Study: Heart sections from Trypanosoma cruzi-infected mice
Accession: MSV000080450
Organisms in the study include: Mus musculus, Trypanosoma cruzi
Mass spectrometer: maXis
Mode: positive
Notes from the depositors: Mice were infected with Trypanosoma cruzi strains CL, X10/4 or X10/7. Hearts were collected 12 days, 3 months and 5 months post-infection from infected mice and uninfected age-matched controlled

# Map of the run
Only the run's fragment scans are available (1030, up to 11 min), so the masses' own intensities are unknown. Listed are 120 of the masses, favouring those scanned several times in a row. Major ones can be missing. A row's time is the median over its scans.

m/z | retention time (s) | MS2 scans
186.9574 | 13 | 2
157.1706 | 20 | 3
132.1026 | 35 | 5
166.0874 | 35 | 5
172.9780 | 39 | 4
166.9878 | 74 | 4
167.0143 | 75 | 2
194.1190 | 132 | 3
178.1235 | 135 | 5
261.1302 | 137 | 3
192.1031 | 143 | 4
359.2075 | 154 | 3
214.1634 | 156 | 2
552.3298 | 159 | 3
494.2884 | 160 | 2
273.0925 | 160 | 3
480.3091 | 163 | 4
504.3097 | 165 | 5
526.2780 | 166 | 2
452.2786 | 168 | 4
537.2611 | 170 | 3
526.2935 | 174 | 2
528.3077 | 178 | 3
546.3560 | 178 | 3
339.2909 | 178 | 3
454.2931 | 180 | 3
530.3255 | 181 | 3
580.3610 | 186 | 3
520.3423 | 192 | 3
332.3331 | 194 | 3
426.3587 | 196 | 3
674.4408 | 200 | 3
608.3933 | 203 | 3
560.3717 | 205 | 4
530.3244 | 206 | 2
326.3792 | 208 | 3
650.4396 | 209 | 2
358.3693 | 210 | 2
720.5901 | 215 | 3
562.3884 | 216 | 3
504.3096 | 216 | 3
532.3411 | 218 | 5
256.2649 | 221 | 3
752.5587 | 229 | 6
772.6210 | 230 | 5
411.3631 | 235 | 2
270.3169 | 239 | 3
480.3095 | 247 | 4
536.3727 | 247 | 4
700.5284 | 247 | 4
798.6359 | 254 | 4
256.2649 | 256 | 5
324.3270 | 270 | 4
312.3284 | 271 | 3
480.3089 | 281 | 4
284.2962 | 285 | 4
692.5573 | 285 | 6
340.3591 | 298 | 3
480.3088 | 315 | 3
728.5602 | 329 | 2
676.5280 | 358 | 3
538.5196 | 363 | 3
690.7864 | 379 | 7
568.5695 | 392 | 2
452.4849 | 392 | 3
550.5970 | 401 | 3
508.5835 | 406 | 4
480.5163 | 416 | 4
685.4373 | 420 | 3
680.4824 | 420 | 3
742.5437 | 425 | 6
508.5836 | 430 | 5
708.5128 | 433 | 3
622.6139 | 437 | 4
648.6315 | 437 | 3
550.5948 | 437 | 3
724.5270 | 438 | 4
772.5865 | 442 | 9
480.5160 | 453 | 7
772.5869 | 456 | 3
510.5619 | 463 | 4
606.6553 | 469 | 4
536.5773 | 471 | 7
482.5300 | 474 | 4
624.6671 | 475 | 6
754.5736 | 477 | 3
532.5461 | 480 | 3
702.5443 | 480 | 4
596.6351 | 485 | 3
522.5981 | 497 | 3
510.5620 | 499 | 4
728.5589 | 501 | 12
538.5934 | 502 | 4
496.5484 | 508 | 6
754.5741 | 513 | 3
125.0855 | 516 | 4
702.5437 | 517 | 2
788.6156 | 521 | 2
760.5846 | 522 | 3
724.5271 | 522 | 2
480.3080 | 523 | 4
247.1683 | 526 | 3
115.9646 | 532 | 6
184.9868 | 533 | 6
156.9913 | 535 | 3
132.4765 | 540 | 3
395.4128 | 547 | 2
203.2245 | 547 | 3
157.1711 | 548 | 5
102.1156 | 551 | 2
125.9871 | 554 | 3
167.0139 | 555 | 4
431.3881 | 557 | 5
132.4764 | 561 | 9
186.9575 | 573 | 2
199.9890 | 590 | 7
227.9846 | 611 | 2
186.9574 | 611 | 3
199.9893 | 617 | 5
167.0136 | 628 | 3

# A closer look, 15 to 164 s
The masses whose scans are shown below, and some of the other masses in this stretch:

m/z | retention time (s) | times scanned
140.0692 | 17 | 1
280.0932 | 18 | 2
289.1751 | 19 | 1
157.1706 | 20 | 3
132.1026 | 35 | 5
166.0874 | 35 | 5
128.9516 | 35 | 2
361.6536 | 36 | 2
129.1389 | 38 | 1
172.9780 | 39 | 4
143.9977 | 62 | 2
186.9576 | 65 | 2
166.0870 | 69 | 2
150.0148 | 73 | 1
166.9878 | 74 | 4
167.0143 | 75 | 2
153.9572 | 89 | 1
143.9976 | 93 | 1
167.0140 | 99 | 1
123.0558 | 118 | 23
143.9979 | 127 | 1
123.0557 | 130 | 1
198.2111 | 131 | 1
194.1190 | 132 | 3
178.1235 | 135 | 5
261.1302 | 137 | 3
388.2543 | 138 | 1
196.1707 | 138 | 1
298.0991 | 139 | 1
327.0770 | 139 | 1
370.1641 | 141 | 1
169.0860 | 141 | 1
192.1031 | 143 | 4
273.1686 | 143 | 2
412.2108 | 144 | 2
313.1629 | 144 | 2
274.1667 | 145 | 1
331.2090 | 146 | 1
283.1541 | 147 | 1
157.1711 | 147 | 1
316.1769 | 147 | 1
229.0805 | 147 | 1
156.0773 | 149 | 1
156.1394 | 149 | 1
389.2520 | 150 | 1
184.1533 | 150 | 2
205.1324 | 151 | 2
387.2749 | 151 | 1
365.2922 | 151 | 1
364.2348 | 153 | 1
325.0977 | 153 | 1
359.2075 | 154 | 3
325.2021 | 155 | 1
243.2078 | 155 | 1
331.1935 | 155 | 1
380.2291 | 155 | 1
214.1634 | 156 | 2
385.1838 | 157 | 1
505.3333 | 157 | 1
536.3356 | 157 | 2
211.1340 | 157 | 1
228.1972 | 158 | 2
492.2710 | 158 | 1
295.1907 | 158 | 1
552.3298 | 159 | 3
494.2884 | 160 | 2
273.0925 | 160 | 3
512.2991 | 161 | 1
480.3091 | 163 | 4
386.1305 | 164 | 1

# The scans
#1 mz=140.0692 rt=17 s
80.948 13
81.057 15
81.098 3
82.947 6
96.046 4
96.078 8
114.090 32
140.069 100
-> Best ion formula, uncertain: C5H11NNaO2+. Another ion of the same compound would help confirm this.

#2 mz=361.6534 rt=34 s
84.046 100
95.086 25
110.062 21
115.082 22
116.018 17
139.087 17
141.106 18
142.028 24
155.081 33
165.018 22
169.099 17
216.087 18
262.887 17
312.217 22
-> By mass alone: 95.086 C7H11+, 84.046 C4H6NO+.

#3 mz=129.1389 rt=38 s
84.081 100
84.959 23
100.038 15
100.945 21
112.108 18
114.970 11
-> C7H17N2+; most likely C7H16N2 as [M+H]+. No structure assigned. Estimated probability 0.95.
Assigned peaks: 84.081: C5H10N+ (C2H7N lost)
Ranked candidates for C7H16N2 [M+H]+: 2-N,2-N,3-trimethylbut-3-ene-1,2-diamine, C=C(C)C(CN)N(C)C (0.18); N,N-Dimethyl-N-(4-piperidinyl)amine, CN(C)C1CCNCC1 (0.07); 1-Methylpyrrolidine-2-ethylamine, CN1CCCC1CCN (0.05); none of these (0.70)

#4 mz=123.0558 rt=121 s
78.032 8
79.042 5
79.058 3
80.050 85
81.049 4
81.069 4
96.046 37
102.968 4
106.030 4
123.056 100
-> [M+H]+ of C6H6N2O, probably Nicotinamide, NC(=O)c1cccnc1. Estimated probability 0.90. Likely class: Pyridines and derivatives.
Assigned peaks: 80.050: C5H6N+ (HNCO lost); 96.046: C5H6NO+ (HCN lost); 106.030: C6H4NO+ (NH3 lost); 123.056: precursor
Ranked candidates for C6H6N2O [M+H]+: Nicotinamide, NC(=O)c1cccnc1 (0.90); none of these (0.10)

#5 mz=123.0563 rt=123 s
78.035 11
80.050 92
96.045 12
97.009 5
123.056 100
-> [M+H]+ of C6H6N2O, probably Nicotinamide, NC(=O)c1cccnc1. Estimated probability 0.81. Likely class: Pyridines and derivatives. A better scan would help confirm this.
Assigned peaks: 78.035: C5H4N+ (CH3NO lost); 80.050: C5H6N+ (HNCO lost); 96.045: C5H6NO+ (HCN lost); 123.056: precursor
Ranked candidates for C6H6N2O [M+H]+: Nicotinamide, NC(=O)c1cccnc1 (0.81); none of these (0.19)

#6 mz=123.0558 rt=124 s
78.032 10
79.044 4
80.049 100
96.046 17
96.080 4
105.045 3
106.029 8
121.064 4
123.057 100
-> [M+H]+ of C6H6N2O, probably Nicotinamide, NC(=O)c1cccnc1. Estimated probability 0.90. Likely class: Pyridines and derivatives.
Assigned peaks: 80.049: C5H6N+ (HNCO lost); 96.046: C5H6NO+ (HCN lost); 106.029: C6H4NO+ (NH3 lost); 123.057: precursor
Ranked candidates for C6H6N2O [M+H]+: Nicotinamide, NC(=O)c1cccnc1 (0.90); none of these (0.10)

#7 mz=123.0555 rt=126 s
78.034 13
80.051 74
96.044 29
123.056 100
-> [M+H]+ of C6H6N2O, probably Nicotinamide, NC(=O)c1cccnc1. Estimated probability 0.90.
Assigned peaks: 78.034: C5H4N+ (CH3NO lost); 80.051: C5H6N+ (HNCO lost); 96.044: C5H6NO+ (HCN lost); 123.056: precursor
Ranked candidates for C6H6N2O [M+H]+: Nicotinamide, NC(=O)c1cccnc1 (0.90); none of these (0.10)

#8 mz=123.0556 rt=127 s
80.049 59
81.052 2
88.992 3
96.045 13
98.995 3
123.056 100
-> [M+H]+ of C6H6N2O, probably Nicotinamide, NC(=O)c1cccnc1. Estimated probability 0.87. Likely class: Pyridines and derivatives.
Assigned peaks: 80.049: C5H6N+ (HNCO lost); 96.045: C5H6NO+ (HCN lost); 123.056: precursor
Ranked candidates for C6H6N2O [M+H]+: Nicotinamide, NC(=O)c1cccnc1 (0.87); none of these (0.13)

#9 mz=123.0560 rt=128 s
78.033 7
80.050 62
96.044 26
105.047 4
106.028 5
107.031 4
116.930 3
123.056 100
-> [M+H]+ of C6H6N2O, probably Nicotinamide, NC(=O)c1cccnc1. Estimated probability 0.89. Likely class: Pyridines and derivatives.
Assigned peaks: 78.033: C5H4N+ (CH3NO lost); 80.050: C5H6N+ (HNCO lost); 96.044: C5H6NO+ (HCN lost); 106.028: C6H4NO+ (NH3 lost); 123.056: precursor
Ranked candidates for C6H6N2O [M+H]+: Nicotinamide, NC(=O)c1cccnc1 (0.89); none of these (0.11)

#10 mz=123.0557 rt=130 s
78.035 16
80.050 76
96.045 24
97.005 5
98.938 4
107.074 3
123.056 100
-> [M+H]+ of C6H6N2O, probably Nicotinamide, NC(=O)c1cccnc1. Estimated probability 0.89. Likely class: Pyridines and derivatives.
Assigned peaks: 78.035: C5H4N+ (CH3NO lost); 80.050: C5H6N+ (HNCO lost); 96.045: C5H6NO+ (HCN lost); 123.056: precursor
Ranked candidates for C6H6N2O [M+H]+: Nicotinamide, NC(=O)c1cccnc1 (0.89); none of these (0.11)

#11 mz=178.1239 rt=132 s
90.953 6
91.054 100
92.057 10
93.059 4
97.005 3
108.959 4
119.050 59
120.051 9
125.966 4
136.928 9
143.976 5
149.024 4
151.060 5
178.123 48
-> Ion formula C11H16NO+; adduct and structure open. A better scan would help confirm this. Estimated probability 0.96.
Assigned peaks: 91.054: C7H7+ (C4H9NO lost); 119.050: C8H7O+ (C3H9N lost); 178.123: precursor
Ranked candidates for C11H16NO [M]+: (2-formylphenyl)methyl-trimethylazanium, C[N+](C)(C)Cc1ccccc1C=O (0.18); trimethyl(phenacyl)azanium, C[N+](C)(C)CC(=O)c1ccccc1 (0.16); trimethyl-(4-methylbenzoyl)azanium, Cc1ccc(C(=O)[N+](C)(C)C)cc1 (0.10); none of these (0.56)

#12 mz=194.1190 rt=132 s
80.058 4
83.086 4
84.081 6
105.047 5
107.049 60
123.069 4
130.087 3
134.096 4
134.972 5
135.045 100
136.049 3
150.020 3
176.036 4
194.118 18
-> Ion formula C11H16NO2+; adduct and structure open. Estimated probability 1.00.
Assigned peaks: 84.081: C5H10N+; 107.049: C7H7O+ (C4H9NO lost); 134.096: C9H12N+ (C2H4O2 lost); 135.045: C8H7O2+ (C3H9N lost); 194.118: precursor
Ranked candidates: (4-carboxyphenyl)methyl-trimethylazanium, C[N+](C)(C)Cc1ccc(C(=O)O)cc1 as [M]+ (0.14); 2-phenyl-2-(trimethylazaniumyl)acetate, C[N+](C)(C)C(C(=O)[O-])c1ccccc1 as [M+H]+ (0.03); C[N+](C)(C)CC(=O)c1ccc(O)cc1 as [M]+ (in silico) (0.03); none of these (0.80)

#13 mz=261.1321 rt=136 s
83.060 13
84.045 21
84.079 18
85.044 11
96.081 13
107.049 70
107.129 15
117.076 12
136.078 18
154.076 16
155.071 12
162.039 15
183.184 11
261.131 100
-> By mass alone: 84.045 C4H6NO+.

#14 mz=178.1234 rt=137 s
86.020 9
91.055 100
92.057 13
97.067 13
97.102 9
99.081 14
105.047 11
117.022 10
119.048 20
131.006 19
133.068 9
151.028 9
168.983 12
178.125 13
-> Best ion formula, uncertain: C11H16NO+. Estimated probability 0.83.
Assigned peaks: 91.055: C7H7+ (C4H9NO lost); 97.102: C7H13+ (C4H3NO lost); 99.081: C6H11O+ (C5H5N lost); 119.048: C8H7O+ (C3H9N lost); 178.125: precursor

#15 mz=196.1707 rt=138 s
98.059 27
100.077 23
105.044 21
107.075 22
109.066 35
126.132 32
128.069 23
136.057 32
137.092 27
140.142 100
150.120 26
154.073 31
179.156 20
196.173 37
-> Best ion formula, uncertain: C12H22NO+. Some main peaks are unassigned, so the spectrum may be mixed.

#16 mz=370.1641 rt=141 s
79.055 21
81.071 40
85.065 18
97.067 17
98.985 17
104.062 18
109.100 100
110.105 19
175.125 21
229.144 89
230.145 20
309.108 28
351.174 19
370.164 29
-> Neutral losses: C2H8NO4P to 229.144. By mass alone: 81.071 C6H9+, 79.055 C6H7+.

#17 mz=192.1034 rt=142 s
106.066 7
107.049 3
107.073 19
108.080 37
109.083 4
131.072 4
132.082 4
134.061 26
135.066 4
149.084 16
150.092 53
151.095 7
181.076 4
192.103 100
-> Ion formula C11H14NO2+; adduct and structure open. Estimated probability 1.00. Likely class: Pyridines and derivatives.
Assigned peaks: 106.066: C7H8N+ (C4H6O2 lost); 107.049: C7H7O+ (C4H7NO lost); 108.080: C7H10N+ (C4H4O2 lost); 132.082: C9H10N+ (C2H4O2 lost); 134.061: C8H8NO+ (C3H6O lost); 150.092: C9H12NO+ (C2H2O lost); 192.103: precursor

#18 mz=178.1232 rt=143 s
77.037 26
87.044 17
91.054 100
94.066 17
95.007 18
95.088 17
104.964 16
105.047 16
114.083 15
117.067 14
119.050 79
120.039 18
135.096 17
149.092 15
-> C11H16NO+; most likely C11H15NO as [M+H]+. No structure assigned. Some main peaks are unassigned, so the spectrum may be mixed.

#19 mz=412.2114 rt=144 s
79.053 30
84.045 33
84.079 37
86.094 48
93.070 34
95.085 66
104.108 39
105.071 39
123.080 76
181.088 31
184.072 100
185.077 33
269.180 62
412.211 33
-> Best ion formula, uncertain: C17H35NO8P+. A better scan would help confirm this.

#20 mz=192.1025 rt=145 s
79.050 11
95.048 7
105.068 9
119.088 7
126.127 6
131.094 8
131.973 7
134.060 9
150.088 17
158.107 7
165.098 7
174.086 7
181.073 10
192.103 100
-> Best ion formula, uncertain: C11H14NO2+.

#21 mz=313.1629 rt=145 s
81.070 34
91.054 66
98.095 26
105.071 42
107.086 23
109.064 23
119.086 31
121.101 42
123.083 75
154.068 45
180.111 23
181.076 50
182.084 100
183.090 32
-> Best ion formula, uncertain: C16H25O6+. A better scan would help confirm this. Some main peaks are unassigned, so the spectrum may be mixed.

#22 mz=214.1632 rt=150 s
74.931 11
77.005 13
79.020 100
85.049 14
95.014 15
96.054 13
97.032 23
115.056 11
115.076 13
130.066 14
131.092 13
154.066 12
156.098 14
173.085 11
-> No confident match or formula.

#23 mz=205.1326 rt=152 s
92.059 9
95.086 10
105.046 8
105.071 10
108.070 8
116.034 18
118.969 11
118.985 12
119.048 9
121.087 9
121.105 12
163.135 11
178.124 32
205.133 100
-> Ion formula C12H17N2O+; adduct and structure open. A better scan would help confirm this.

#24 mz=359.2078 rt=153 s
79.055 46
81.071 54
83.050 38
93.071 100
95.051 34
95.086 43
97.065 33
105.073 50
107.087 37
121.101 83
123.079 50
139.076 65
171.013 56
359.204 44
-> By mass alone: 107.087 C8H11+, 95.086 C7H11+, 93.071 C7H9+, 81.071 C6H9+, 79.055 C6H7+.

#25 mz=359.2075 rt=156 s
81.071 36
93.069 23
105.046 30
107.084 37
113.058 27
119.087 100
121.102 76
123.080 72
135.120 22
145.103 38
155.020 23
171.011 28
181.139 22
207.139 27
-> By mass alone: 145.103 C11H13+, 121.102 C9H13+, 81.071 C6H9+.

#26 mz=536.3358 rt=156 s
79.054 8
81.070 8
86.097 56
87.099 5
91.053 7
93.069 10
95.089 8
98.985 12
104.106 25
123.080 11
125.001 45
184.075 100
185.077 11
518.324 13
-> C26H51NO8P+; most likely C26H50NO8P as [M+H]+. No structure assigned. Estimated probability 0.96.
Assigned peaks: 79.054: C6H7+; 81.070: C6H9+; 86.097: C5H12N+; 91.053: C7H7+; 93.069: C7H9+; 98.985: H4O4P+; 104.106: C5H14NO+; 123.080: C8H11O+; 518.324: C26H49NO7P+ (H2O lost)

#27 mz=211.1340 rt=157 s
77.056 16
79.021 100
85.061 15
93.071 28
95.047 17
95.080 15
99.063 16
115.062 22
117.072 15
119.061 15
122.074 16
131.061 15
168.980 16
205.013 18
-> By mass alone: 93.071 C7H9+.

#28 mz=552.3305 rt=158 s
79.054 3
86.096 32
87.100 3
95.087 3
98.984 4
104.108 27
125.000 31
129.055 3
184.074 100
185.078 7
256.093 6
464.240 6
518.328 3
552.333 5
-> Tentatively the lipid PC 18:1;O (C26H50NO9P, [M+H]+). Estimated probability 0.73.
Assigned peaks: 86.096: C5H12N+; 98.984: H4O4P+; 104.108: C5H14NO+; 256.093: C8H19NO6P+; 464.240: C21H39NO8P+ (C5H12O lost); 552.333: precursor

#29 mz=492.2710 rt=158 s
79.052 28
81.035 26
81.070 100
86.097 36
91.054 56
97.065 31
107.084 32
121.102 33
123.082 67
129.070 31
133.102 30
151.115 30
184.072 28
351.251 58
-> Neutral losses: C2H8NO4P to 351.251. By mass alone: 133.102 C10H13+, 121.102 C9H13+, 86.097 C5H12N+. Formula candidates: C21H44NNaO8P+ 0.12.

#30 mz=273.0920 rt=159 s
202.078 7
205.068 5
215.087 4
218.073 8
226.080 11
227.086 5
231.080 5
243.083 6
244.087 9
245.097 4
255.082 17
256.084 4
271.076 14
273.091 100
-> Ion formula C19H13O2+; adduct and structure open. Estimated probability 1.00.
Assigned peaks: 215.087: C17H11+ (C2H2O2 lost); 231.080: C17H11O+ (C2H2O lost); 243.083: C18H11O+ (CH2O lost); 245.097: C18H13O+ (CO lost); 255.082: C19H11O+ (H2O lost); 273.091: precursor

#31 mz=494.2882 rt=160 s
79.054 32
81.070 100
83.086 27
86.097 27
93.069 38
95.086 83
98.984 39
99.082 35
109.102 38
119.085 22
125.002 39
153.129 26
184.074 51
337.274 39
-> By mass alone: 153.129 C10H17O+, 109.102 C8H13+, 99.082 C6H11O+, 95.086 C7H11+, 86.097 C5H12N+, 83.086 C6H11+. Formula candidates: C23H45NO8P+ 0.33.

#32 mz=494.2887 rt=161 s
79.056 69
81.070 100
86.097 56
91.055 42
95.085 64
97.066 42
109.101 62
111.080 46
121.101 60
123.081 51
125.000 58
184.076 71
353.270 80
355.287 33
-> Best ion formula, uncertain: C23H45NO8P+. Another ion of the same compound would help confirm this. Estimated probability 0.58.
Assigned peaks: 79.056: C6H7+; 81.070: C6H9+; 86.097: C5H12N+; 91.055: C7H7+; 95.085: C7H11+; 97.066: C6H9O+; 109.101: C8H13+; 111.080: C7H11O+; 121.101: C9H13+; 123.081: C8H11O+; 353.270: C21H37O4+; 355.287: C21H39O4+

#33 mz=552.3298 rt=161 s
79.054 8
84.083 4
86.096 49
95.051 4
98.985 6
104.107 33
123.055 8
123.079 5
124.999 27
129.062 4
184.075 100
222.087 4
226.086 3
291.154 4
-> Tentatively the lipid PC 18:1;O (C26H50NO9P, [M+H]+). Estimated probability 0.72.
Assigned peaks: 79.054: C6H7+; 86.096: C5H12N+; 98.985: H4O4P+; 104.107: C5H14NO+

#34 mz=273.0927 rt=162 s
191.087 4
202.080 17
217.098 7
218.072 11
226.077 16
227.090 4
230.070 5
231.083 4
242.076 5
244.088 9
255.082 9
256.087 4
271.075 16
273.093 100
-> Ion formula C19H13O2+; adduct and structure open.

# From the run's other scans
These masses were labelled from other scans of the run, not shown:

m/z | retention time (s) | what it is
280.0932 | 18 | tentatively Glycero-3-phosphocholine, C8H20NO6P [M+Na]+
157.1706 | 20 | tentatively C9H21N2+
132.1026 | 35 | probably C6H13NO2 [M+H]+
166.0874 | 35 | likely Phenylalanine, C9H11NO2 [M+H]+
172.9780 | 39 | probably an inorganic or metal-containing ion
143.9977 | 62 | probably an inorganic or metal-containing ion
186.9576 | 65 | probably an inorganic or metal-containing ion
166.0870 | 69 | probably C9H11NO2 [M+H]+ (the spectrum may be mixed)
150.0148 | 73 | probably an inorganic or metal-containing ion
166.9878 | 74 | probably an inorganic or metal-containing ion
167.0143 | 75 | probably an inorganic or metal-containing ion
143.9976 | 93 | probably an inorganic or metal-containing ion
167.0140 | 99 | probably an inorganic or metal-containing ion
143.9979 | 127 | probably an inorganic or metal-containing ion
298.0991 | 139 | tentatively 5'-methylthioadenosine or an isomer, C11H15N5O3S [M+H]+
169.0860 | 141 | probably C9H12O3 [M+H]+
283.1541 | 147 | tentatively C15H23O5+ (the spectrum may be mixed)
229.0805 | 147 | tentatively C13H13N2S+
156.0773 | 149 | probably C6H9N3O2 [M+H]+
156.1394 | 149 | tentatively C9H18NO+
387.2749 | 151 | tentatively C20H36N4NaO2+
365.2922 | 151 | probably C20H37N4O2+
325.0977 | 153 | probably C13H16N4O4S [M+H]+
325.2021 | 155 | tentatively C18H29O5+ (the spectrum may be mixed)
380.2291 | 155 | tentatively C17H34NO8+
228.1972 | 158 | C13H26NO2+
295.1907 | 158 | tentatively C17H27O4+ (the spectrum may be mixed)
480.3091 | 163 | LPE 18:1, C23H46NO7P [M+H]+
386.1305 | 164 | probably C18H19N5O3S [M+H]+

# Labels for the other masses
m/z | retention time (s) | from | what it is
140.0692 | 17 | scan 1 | tentatively C5H11NNaO2+
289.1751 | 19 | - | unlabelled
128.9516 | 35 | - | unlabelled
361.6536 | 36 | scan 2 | unlabelled
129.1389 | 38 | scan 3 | probably C7H16N2 [M+H]+
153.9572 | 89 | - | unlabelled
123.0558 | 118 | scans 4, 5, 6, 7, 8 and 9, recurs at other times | likely Nicotinamide, C6H6N2O [M+H]+ (perhaps background, or a peak's tail)
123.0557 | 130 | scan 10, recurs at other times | likely Nicotinamide, C6H6N2O [M+H]+ (perhaps background, or a peak's tail)
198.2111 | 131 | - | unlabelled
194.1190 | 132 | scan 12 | C11H16NO2+
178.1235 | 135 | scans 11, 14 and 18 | probably C11H15NO [M+H]+ (the spectrum may be mixed)
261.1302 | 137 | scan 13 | unlabelled
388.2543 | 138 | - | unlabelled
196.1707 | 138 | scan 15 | tentatively C12H22NO+ (the spectrum may be mixed)
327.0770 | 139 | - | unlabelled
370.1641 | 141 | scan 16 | unlabelled
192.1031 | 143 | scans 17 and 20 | C11H14NO2+
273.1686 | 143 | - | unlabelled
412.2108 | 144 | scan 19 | tentatively C17H35NO8P+
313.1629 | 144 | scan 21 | tentatively C16H25O6+ (the spectrum may be mixed)
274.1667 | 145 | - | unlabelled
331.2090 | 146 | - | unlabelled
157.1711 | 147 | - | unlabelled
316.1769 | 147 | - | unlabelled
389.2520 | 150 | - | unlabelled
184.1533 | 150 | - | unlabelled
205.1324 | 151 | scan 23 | probably C12H17N2O+
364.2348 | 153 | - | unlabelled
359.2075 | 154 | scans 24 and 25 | unlabelled
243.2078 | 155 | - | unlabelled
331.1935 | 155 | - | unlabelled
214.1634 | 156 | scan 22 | unlabelled
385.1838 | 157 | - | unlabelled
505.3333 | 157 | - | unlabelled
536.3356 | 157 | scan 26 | probably C26H50NO8P [M+H]+
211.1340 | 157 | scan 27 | unlabelled
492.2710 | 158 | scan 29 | unlabelled
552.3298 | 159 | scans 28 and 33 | tentatively PC 18:1;O, C26H50NO9P [M+H]+
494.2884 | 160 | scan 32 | tentatively C23H45NO8P+
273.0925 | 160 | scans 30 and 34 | C19H13O2+
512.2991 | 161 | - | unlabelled